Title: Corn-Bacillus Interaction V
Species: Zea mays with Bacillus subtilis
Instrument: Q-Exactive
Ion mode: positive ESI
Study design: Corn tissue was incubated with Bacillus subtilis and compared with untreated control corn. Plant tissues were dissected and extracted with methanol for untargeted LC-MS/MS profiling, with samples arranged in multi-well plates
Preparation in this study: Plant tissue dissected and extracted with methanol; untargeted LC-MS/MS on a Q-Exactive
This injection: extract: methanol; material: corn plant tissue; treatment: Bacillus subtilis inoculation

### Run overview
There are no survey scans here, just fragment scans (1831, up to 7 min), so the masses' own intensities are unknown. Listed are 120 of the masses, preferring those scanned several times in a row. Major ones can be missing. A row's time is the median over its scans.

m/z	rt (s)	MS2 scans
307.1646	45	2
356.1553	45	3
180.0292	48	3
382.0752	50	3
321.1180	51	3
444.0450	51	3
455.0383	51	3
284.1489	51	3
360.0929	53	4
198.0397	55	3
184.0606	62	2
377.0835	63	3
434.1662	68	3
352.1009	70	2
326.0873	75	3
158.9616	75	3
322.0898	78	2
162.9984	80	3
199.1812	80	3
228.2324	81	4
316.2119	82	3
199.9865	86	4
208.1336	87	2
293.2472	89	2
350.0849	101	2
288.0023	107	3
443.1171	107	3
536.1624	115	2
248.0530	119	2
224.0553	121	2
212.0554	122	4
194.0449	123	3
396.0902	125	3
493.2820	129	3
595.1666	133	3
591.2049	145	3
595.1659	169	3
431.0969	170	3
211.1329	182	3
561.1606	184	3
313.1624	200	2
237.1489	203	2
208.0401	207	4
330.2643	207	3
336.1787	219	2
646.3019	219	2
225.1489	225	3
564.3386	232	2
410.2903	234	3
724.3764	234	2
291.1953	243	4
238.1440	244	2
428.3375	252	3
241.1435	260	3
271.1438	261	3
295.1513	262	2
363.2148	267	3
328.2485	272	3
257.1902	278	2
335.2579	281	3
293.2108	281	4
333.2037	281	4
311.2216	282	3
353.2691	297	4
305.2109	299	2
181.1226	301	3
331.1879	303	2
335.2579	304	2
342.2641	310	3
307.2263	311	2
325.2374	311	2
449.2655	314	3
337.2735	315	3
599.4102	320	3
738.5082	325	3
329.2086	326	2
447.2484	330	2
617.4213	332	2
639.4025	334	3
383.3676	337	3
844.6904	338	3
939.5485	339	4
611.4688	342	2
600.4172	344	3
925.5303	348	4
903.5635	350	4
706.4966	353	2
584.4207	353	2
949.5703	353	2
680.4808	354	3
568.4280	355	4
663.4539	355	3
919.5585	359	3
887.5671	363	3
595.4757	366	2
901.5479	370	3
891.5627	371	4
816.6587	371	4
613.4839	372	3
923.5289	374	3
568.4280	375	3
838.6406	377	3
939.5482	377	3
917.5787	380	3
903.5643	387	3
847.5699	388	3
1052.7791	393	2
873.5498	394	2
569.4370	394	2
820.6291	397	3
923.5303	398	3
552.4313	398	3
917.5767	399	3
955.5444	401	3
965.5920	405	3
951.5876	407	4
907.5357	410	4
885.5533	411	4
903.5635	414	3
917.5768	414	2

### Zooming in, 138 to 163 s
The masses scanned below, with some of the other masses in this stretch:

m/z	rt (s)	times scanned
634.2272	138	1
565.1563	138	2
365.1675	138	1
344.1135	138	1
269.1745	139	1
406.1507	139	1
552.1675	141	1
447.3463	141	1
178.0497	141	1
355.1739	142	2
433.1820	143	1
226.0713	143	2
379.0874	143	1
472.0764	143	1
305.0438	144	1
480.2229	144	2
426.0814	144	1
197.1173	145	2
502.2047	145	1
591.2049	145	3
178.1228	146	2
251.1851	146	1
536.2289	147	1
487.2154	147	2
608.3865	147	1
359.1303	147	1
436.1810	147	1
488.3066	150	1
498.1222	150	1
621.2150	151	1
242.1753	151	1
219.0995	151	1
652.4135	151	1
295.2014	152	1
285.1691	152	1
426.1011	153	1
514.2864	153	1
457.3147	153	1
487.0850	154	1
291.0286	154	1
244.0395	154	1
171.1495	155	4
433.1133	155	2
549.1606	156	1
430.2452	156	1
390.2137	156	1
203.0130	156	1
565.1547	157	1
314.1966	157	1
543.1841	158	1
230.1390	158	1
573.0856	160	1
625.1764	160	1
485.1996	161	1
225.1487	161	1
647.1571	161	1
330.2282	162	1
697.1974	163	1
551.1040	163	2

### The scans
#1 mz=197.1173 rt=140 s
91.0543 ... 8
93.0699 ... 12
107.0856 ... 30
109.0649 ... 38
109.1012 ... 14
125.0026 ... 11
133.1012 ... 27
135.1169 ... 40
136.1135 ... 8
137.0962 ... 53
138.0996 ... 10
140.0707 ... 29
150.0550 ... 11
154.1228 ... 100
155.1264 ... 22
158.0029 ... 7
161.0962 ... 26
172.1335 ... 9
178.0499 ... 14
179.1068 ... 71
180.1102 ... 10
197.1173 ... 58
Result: C11H17O3+; most likely C11H16O3 as [M+H]+. No structure assigned.
Assigned peaks: m/z 197.1173 C11H17O3+ precursor; m/z 179.1068 C11H15O2+ (H2O lost); m/z 161.0962 C11H13O+ (2 H2O lost); m/z 137.0962 C9H13O+ (C2H4O2 lost); m/z 135.1169 C10H15+ (CH2O3 lost); m/z 133.1012 C10H13+ (CH2O2 + H2O lost); m/z 109.1012 C8H13+ (C3H4O3 lost); m/z 109.0649 C7H9O+ (C4H8O2 lost); m/z 107.0856 C8H11+ (C3H6O3 lost); m/z 93.0699 C7H9+; m/z 91.0543 C7H7+
Chance of each structure for C11H16O3 [M+H]+: Loliolide, CC1(C)CC(O)CC2(C)OC(=O)C=C12 0.36; 3-Oxo-2(R)-(2Z)2-penten-1(R)-yl-cyclopentaneacetic acid, CC=CCC1CC(=O)CC1CC(=O)O 0.03; other 0.61

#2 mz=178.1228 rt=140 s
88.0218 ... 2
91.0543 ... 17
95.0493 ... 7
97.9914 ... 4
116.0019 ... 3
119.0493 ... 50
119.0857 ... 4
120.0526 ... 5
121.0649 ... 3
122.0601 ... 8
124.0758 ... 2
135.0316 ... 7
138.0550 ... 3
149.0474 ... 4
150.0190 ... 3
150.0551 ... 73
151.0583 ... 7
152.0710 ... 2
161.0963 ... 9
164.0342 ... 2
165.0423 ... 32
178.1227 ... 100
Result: C11H16NO+; most likely C11H15NO as [M+H]+. No structure assigned.

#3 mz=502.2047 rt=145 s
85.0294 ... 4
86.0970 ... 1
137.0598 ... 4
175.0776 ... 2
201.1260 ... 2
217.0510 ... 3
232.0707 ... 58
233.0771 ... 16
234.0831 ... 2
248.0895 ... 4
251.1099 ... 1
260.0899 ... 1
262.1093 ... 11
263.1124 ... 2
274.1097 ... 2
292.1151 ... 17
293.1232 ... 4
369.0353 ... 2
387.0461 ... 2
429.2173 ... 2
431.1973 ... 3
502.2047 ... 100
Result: C24H33NNaO9+; most likely C24H33NO9 as [M+Na]+. No structure assigned.
Assigned peaks: m/z 502.2047 C24H33NNaO9+ precursor; m/z 293.1232 C12H21O8+; m/z 292.1151 C13H19NNaO5+; m/z 248.0895 C11H15NNaO4+; m/z 232.0707 C11H13NaO4+•; m/z 137.0598 C8H9O2+; m/z 85.0294 C4H5O2+
Chance of each structure for C24H33NO9 [M+Na]+: COc1cc(C(NCCO)C(CO)Oc2c(OC)cc(C=CCO)cc2OC)cc(OC)c1O (in silico) 0.20; other 0.80

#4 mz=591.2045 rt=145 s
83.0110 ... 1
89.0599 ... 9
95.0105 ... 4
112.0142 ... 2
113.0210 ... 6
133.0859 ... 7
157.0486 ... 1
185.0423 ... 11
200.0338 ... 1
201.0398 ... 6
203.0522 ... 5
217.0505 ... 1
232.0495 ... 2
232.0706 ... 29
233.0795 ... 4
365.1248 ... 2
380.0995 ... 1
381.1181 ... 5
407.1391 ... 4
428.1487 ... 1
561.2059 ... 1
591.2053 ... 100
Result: C27H36NaO13+; most likely C27H36O13 as [M+Na]+. No structure assigned.
Assigned peaks: m/z 591.2053 C27H36NaO13+ precursor; m/z 381.1181 C18H21O9+; m/z 365.1248 C18H21O8+; m/z 233.0795 C11H14NaO4+; m/z 232.0706 C11H13NaO4+•; m/z 203.0522 C6H12NaO6+; m/z 201.0398 C8H9O6+; m/z 185.0423 C6H10NaO5+; m/z 133.0859 C6H13O3+; m/z 113.0210 C3H6NaO3+; m/z 95.0105 C3H4NaO2+; m/z 89.0599 C4H9O2+; m/z 83.0110 C2H4NaO2+
Chance of each structure for C27H36O13 [M+Na]+: Citrusin B, COc1cc(C(O)C(CO)Oc2c(OC)cc(C=CCO)cc2OC)ccc1OC1OC(CO)C(O)C(O)C1O 0.06; COc1cc(C(O)C(COC2OC(CO)C(O)C(O)C2O)Oc2c(OC)cc(C=CCO)cc2OC)ccc1O 0.05; Guaiacylglycerol beta-sinapyl ether 7-O-glucoside, COc1cc(C(OC2OC(CO)C(O)C(O)C2O)C(CO)Oc2c(OC)cc(C=CCO)cc2OC)ccc1O 0.05; other 0.84

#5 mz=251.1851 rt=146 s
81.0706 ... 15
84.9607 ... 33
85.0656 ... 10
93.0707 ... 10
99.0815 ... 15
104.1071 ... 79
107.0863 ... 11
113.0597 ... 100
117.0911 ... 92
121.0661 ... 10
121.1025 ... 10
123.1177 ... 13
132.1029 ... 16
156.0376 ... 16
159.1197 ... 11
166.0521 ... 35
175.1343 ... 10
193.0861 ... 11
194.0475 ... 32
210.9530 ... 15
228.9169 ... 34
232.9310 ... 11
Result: Tentative composition C12H27O5+. This scan alone may not settle the call.

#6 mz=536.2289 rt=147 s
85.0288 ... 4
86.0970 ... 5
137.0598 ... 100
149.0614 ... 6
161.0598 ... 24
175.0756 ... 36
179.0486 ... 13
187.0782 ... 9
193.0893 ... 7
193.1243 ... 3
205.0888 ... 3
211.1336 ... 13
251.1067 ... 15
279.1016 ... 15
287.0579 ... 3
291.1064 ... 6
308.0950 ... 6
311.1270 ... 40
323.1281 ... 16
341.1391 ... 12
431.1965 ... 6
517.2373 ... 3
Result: Tentative composition C22H38N3O10S+. This scan alone may not settle the call.
Assigned peaks: m/z 431.1965 C17H35O10S+; m/z 211.1336 C12H19O3+; m/z 193.0893 C8H17O3S+; m/z 187.0782 C9H15O2S+; m/z 175.0756 C11H11O2+; m/z 161.0598 C10H9O2+; m/z 137.0598 C8H9O2+; m/z 86.0970 C5H12N+; m/z 85.0288 C4H5O2+

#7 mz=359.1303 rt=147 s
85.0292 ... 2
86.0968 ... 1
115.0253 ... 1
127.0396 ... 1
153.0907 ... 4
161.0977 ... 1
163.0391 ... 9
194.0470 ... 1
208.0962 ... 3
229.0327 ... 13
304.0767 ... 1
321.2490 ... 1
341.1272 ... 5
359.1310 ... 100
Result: C14H24NaO9+; most likely C14H24O9 as [M+Na]+. No structure assigned. This scan alone may not settle the call.
Assigned peaks: m/z 359.1310 C14H24NaO9+ precursor; m/z 229.0327 C7H10NaO7+; m/z 163.0391 C9H7O3+; m/z 153.0907 C9H13O2+; m/z 127.0396 C6H7O3+; m/z 85.0292 C4H5O2+

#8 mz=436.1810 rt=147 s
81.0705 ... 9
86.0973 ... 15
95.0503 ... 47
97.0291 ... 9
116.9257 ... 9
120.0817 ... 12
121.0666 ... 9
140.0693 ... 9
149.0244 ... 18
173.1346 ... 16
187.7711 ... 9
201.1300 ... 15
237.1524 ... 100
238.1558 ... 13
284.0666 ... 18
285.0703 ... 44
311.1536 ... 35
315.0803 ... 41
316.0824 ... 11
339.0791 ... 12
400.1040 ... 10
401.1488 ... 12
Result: Small ions: 97.0291 C5H5O2+, 81.0705 C6H9+.

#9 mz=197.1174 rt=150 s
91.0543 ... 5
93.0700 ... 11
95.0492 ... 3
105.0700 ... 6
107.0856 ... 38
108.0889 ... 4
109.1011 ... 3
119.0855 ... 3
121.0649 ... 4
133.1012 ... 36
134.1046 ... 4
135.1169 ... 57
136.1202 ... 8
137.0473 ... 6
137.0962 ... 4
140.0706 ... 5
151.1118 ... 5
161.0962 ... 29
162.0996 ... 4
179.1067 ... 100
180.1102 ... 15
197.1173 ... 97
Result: C11H16O3, seen as [M+H]+. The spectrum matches Loliolide, C12(C)CC(O)CC(C)(C)C1=CC(=O)O2 (MSI level 2). Stereochemistry is not determined.
Assigned peaks: m/z 197.1173 C11H17O3+ precursor; m/z 179.1067 C11H15O2+ (H2O lost); m/z 161.0962 C11H13O+ (2 H2O lost); m/z 151.1118 C10H15O+ (CH2O2 lost); m/z 137.0962 C9H13O+ (C2H4O2 lost); m/z 135.1169 C10H15+ (CH2O3 lost); m/z 133.1012 C10H13+ (CH2O2 + H2O lost); m/z 121.0649 C8H9O+ (C3H8O2 lost); m/z 119.0855 C9H11+ (C2H6O3 lost); m/z 109.1011 C8H13+ (C3H4O3 lost); m/z 107.0856 C8H11+ (C3H6O3 lost); m/z 105.0700 C8H9+ (C3H8O3 lost); m/z 95.0492 C6H7O+; m/z 93.0700 C7H9+; m/z 91.0543 C7H7+

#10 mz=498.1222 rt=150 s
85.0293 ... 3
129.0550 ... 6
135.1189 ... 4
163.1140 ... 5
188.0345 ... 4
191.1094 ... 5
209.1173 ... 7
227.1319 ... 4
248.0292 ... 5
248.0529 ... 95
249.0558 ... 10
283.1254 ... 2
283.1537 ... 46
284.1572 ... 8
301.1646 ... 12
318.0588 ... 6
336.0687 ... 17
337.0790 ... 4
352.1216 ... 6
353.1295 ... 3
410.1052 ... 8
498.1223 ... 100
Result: Tentative composition C19H25NNaO13+.
Assigned peaks: m/z 498.1223 C19H25NNaO13+ precursor; m/z 410.1052 C16H21NNaO10+ (C3H4O3 lost); m/z 336.0687 C13H15NNaO8+; m/z 318.0588 C13H13NNaO7+; m/z 283.1537 C15H23O5+; m/z 248.0529 C10H11NNaO5+; m/z 209.1173 C12H17O3+; m/z 188.0345 C10H6NO3+; m/z 129.0550 C6H9O3+

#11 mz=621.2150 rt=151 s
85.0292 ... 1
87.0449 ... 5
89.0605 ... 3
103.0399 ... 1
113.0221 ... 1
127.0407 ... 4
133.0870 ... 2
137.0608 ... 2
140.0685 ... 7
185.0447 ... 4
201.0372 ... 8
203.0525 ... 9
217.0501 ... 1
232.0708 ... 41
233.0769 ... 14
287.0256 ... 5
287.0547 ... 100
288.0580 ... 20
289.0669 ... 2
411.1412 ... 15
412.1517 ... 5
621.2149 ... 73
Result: C28H38NaO14+; most likely C28H38O14 as [M+Na]+. No structure assigned.
Assigned peaks: m/z 621.2149 C28H38NaO14+ precursor; m/z 411.1412 C21H24NaO7+; m/z 287.0547 C15H11O6+; m/z 287.0256 C7H11O12+; m/z 232.0708 C11H13NaO4+•; m/z 203.0525 C6H12NaO6+; m/z 201.0372 C6H10NaO6+; m/z 87.0449 C4H7O2+
Chance of each structure for C28H38O14 [M+Na]+: COc1cc(C(O)C(COC2OC(CO)C(O)C(O)C2O)Oc2c(OC)cc(CC=CO)cc2OC)cc(OC)c1O 0.10; COc1cc(C(OC2OC(CO)C(O)C(O)C2O)C(CO)Oc2c(OC)cc(C=CCO)cc2OC)cc(OC)c1O 0.09; COc1cc(C=CCO)cc(OC)c1OC(CO)C(O)c1cc(OC)c(OC2OC(CO)C(O)C(O)C2O)c(OC)c1 0.04; other 0.77

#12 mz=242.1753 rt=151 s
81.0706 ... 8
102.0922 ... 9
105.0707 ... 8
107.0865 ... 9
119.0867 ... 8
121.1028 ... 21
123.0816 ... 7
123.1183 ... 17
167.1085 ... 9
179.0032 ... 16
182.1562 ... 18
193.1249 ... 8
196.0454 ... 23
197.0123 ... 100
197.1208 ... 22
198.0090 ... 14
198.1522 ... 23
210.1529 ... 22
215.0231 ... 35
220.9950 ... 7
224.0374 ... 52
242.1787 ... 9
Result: Tentative composition C13H24NO3+. Much of the strong signal is not assigned to this ion.

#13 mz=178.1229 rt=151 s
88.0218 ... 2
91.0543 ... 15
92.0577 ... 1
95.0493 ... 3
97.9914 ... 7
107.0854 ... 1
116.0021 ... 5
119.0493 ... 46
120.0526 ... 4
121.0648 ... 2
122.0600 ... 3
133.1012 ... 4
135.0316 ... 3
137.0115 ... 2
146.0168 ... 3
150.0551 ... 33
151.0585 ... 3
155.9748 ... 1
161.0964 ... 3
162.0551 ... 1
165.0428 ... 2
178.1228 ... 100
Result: Ion formula C11H16NO+; adduct and structure open.
Assigned peaks: m/z 178.1228 C11H16NO+ precursor; m/z 161.0964 C11H13O+ (NH3 lost); m/z 133.1012 C10H13+ (CH3NO lost); m/z 122.0600 C7H8NO+ (C4H8 lost); m/z 119.0493 C8H7O+ (C3H9N lost); m/z 95.0493 C6H7O+ (C5H9N lost); m/z 91.0543 C7H7+ (C4H9NO lost)

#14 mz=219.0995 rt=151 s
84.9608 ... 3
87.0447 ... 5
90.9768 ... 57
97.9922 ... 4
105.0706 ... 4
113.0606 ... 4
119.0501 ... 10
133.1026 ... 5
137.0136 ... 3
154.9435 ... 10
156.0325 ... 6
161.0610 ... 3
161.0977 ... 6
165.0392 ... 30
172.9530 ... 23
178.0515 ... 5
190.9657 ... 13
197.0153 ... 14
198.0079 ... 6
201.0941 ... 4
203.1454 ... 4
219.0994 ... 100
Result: Ion formula C11H16NaO3+; adduct and structure open. Another ion of the same compound would help confirm this. Much of the strong signal is not assigned to this ion.

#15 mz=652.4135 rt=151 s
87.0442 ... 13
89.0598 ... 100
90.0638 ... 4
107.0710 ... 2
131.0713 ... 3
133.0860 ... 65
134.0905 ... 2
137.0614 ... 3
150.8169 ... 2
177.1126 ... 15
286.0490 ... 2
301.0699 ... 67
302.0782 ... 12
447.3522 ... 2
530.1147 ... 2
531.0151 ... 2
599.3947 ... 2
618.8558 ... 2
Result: Likely HO-PEG14-OH, OCCOCCOCCOCCOCCOCCOCCOCCOCCOCCOCCOCCOCCOCCO (C28H58O15, [M+NH4]+).
Assigned peaks: m/z 177.1126 C8H17O4+ from *CCOCCOCCOCCO; m/z 133.0860 C6H13O3+ from *CCOCCOCCO; m/z 89.0598 C4H9O2+ from *CCOCCO; m/z 87.0442 C4H7O2+
Chance of each structure for C28H58O15 [M+NH4]+: HO-PEG14-OH, OCCOCCOCCOCCOCCOCCOCCOCCOCCOCCOCCOCCOCCOCCO 0.79; other 0.21

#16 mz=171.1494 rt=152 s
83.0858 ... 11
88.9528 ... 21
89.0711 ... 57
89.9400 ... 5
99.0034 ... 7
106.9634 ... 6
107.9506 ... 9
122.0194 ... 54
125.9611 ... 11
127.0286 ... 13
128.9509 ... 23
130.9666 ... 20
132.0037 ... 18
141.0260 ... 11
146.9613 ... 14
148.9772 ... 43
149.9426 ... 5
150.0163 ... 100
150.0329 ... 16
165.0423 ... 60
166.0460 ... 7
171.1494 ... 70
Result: Tentative composition C9H19N2O+. Another ion of the same compound would help confirm this. Much of the strong signal is not assigned to this ion.

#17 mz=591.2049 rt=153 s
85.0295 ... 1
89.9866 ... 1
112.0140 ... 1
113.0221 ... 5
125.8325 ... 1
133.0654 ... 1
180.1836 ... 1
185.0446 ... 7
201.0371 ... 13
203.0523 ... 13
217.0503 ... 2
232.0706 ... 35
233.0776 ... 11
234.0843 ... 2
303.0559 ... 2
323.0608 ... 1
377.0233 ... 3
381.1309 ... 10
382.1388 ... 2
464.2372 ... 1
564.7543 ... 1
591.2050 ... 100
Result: C27H36NaO13+; most likely C27H36O13 as [M+Na]+. No structure assigned.
Assigned peaks: m/z 591.2050 C27H36NaO13+ precursor; m/z 381.1309 C20H22NaO6+; m/z 323.0608 C11H15O11+; m/z 303.0559 C8H15O12+; m/z 233.0776 C11H14NaO4+; m/z 232.0706 C11H13NaO4+•; m/z 217.0503 C12H9O4+; m/z 203.0523 C6H12NaO6+; m/z 201.0371 C6H10NaO6+; m/z 185.0446 C8H9O5+
Chance of each structure for C27H36O13 [M+Na]+: Guaiacylglycerol beta-sinapyl ether 7-O-glucoside, COc1cc(C(OC2OC(CO)C(O)C(O)C2O)C(CO)Oc2c(OC)cc(C=CCO)cc2OC)ccc1O 0.46; COc1cc(C=CCO)ccc1OC(CO)C(OC1OC(CO)C(O)C(O)C1O)c1cc(OC)c(O)c(OC)c1 0.13; Citrusin B, COc1cc(C(O)C(CO)Oc2c(OC)cc(C=CCO)cc2OC)ccc1OC1OC(CO)C(O)C(O)C1O 0.06; other 0.35

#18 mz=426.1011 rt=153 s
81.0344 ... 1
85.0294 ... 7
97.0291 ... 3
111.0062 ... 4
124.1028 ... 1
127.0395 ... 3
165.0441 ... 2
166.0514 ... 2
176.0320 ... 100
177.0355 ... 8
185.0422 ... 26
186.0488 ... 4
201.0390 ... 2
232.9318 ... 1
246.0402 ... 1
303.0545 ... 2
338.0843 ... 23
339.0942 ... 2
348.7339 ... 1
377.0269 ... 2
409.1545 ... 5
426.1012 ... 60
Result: C16H21NNaO11+; most likely C16H21NO11 as [M+Na]+. No structure assigned.
Assigned peaks: m/z 426.1012 C16H21NNaO11+ precursor; m/z 338.0843 C13H17NNaO8+ (C3H4O3 lost); m/z 185.0422 C6H10NaO5+; m/z 176.0320 C7H7NNaO3+; m/z 85.0294 C4H5O2+

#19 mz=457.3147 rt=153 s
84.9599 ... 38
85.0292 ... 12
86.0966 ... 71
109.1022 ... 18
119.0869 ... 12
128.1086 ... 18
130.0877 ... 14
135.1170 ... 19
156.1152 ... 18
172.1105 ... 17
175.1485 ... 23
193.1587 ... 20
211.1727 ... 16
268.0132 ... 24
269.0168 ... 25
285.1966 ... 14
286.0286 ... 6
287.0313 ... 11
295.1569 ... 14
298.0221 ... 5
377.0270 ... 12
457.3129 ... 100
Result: Small ions: 135.1170 C10H15+, 86.0966 C5H12N+, 85.0292 C4H5O2+. Often a marker: 86.0966 (leucine or isoleucine immonium); isomers are possible.

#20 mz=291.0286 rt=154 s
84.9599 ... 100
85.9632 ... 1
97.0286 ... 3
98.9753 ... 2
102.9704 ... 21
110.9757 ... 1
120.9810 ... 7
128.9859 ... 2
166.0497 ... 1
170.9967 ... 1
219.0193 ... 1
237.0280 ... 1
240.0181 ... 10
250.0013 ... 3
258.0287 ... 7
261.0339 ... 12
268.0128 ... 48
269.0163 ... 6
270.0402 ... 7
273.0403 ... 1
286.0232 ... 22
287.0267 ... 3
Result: Probably not a sample metabolite as such: calcium adduct ion, CaC11H11N2O5+.

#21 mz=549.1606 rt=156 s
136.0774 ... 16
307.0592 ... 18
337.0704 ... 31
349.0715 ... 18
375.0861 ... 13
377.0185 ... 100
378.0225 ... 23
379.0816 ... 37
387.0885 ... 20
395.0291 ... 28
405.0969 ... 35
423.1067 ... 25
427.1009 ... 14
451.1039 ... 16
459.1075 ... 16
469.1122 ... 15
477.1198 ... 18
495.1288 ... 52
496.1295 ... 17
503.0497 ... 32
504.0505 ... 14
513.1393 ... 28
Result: C26H29O13+; most likely C26H28O13 as [M+H]+. No structure assigned.

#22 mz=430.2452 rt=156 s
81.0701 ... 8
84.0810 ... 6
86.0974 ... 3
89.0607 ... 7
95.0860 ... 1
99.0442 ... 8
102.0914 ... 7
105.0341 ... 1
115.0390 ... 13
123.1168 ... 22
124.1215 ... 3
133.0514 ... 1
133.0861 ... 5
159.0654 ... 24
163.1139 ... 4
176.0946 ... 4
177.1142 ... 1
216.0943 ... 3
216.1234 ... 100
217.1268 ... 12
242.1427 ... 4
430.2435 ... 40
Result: Likely COC(=O)CCC(=O)OCCN1C(C)(C)CC(OC(=O)CCC(=O)OC)CC1(C)C (C21H35NO8, [M+H]+). Class: Carboxylic acids and derivatives.
Assigned peaks: m/z 430.2435 C21H36NO8+ precursor; m/z 216.1234 C10H18NO4+; m/z 159.0654 C7H11O4+ from *CCOC(=O)CCC(=O)OC; m/z 133.0861 C6H13O3+; m/z 123.1168 C9H15+; m/z 115.0390 C5H7O3+ from *C(=O)CCC(=O)OC; m/z 102.0914 C5H12NO+; m/z 99.0442 C5H7O2+; m/z 89.0607 C4H9O2+ from *CCC(=O)OC; m/z 84.0810 C5H10N+ tetrahydropyridinium (piperidine type); m/z 81.0701 C6H9+
Chance of each structure for C21H35NO8 [M+H]+: COC(=O)CCC(=O)OCCN1C(C)(C)CC(OC(=O)CCC(=O)OC)CC1(C)C 0.78; other 0.22

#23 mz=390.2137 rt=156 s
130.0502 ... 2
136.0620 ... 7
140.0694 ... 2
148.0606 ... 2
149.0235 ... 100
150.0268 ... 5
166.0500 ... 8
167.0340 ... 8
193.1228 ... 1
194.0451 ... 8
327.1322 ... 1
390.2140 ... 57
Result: Small ions: 136.0620 C5H6N5+. Ranked ion formulas (unconfirmed): C19H28N5O4+, score 0.30.

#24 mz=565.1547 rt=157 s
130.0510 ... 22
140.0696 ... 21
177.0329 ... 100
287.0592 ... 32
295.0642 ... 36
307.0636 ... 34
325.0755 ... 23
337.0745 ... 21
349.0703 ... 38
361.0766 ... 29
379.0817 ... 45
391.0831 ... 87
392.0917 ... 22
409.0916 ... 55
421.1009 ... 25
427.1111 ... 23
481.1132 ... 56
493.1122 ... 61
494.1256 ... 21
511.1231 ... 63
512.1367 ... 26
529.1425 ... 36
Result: O=c1cc(-c2ccc(O)cc2)oc2c(C3OC(CO)C(O)C(O)C3O)c(O)c(C3OC(CO)C(O)C3O)c(O)c12 or a close isomer (C26H28O14, [M+H]+).

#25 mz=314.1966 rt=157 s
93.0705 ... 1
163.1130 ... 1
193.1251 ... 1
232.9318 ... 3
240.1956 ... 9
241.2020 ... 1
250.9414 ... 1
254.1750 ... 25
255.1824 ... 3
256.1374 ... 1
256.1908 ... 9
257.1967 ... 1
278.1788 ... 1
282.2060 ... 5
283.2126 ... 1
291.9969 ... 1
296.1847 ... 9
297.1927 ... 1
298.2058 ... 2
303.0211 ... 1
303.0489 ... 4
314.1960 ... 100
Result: Tentative composition C16H28NO5+. This scan alone may not settle the call.
Assigned peaks: m/z 314.1960 C16H28NO5+ precursor; m/z 296.1847 C16H26NO4+ (H2O lost); m/z 256.1908 C14H26NO3+ (C2H2O2 lost); m/z 254.1750 C14H24NO3+ (C2H4O2 lost); m/z 240.1956 C14H26NO2+ (C2H2O3 lost)

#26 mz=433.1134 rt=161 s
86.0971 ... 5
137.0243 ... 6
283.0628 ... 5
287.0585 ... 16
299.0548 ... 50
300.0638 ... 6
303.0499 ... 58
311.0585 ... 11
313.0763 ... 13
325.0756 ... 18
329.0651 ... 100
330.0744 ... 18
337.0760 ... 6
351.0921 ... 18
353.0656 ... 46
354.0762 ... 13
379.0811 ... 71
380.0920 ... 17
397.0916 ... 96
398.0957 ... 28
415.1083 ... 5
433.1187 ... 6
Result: Ion formula C21H21O10+; adduct and structure open.
Assigned peaks: m/z 397.0916 C21H17O8+ (2 H2O lost); m/z 379.0811 C21H15O7+ (3 H2O lost); m/z 353.0656 C19H13O7+; m/z 330.0744 C17H14O7+•; m/z 329.0651 C17H13O7+; m/z 303.0499 C15H11O7+; m/z 299.0548 C16H11O6+; m/z 137.0243 C7H5O3+

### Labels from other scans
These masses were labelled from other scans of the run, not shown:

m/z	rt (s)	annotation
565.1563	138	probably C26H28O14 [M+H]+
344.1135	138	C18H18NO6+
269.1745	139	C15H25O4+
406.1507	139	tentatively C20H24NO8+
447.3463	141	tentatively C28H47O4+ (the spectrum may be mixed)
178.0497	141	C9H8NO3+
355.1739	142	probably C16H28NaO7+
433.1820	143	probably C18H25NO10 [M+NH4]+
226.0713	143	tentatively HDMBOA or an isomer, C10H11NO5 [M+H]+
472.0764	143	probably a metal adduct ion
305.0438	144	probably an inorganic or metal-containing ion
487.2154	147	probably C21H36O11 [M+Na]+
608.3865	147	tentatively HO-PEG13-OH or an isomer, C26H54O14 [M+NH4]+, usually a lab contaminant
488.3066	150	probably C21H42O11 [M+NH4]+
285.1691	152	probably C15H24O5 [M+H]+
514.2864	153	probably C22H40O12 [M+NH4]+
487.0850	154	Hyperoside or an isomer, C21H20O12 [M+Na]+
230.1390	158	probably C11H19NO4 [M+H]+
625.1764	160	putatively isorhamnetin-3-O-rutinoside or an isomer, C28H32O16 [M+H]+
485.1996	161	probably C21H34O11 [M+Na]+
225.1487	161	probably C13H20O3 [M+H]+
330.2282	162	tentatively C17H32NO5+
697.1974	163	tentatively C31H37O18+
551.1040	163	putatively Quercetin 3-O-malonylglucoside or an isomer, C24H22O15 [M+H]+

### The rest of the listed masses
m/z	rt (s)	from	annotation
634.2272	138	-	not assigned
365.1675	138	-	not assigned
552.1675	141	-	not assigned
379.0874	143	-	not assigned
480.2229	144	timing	probably [M+H]+ of the molecule that gives 502.2047 (C24H33NO9)
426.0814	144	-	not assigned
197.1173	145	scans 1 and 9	putatively Loliolide, C11H16O3 [M+H]+
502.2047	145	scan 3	probably C24H33NO9 [M+Na]+
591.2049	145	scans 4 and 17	probably C27H36O13 [M+Na]+
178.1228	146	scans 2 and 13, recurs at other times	probably C11H15NO [M+H]+ (perhaps background, or a peak's tail)
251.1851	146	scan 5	tentatively C12H27O5+
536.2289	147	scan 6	tentatively C22H38N3O10S+
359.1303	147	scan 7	probably C14H24O9 [M+Na]+
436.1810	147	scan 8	not assigned
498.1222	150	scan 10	tentatively C19H25NNaO13+
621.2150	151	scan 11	probably C28H38O14 [M+Na]+
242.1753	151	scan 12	tentatively C13H24NO3+ (the spectrum may be mixed)
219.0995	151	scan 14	probably C11H16NaO3+ (the spectrum may be mixed)
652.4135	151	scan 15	likely HO-PEG14-OH, C28H58O15 [M+NH4]+, usually a lab contaminant
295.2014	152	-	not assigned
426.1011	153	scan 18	probably C16H21NO11 [M+Na]+
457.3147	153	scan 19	not assigned
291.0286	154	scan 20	probably a calcium adduct ion
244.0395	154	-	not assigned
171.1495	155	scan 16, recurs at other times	tentatively C9H19N2O+ (the spectrum may be mixed) (perhaps background, or a peak's tail)
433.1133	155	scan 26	C21H21O10+
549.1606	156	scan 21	probably C26H28O13 [M+H]+
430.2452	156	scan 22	likely COC(=O)CCC(=O)OCCN1C(C)(C)CC(OC(=O)CCC(=O)OC)CC1(C)C, C21H35NO8 [M+H]+, usually a lab contaminant
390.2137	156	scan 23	not assigned
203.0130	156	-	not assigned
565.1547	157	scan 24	likely O=c1cc(-c2ccc(O)cc2)oc2c(C3OC(CO)C(O)C(O)C3O)c(O)c(C3OC(CO)C(O)C3O)c(O)c12 or an isomer, C26H28O14 [M+H]+
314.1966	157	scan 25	tentatively C16H28NO5+
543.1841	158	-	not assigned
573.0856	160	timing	probably [M+Na]+ of the molecule that gives 551.1040 (putatively Quercetin 3-O-malonylglucoside or an isomer)
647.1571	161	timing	probably [M+Na]+ of the molecule that gives 625.1764 (putatively isorhamnetin-3-O-rutinoside or an isomer)

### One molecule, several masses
- At 145 s, 2 masses probably come from one molecule, C24H33NO9: 502.2047 [M+Na]+ and 480.2229 [M+H]+.
- At 160 s, 2 masses probably come from one molecule, putatively isorhamnetin-3-O-rutinoside or an isomer (C28H32O16): 625.1764 [M+H]+ and 647.1571 [M+Na]+.
- At 163 s, 2 masses probably come from one molecule, putatively Quercetin 3-O-malonylglucoside or an isomer (C24H22O15): 551.1040 [M+H]+ and 573.0856 [M+Na]+.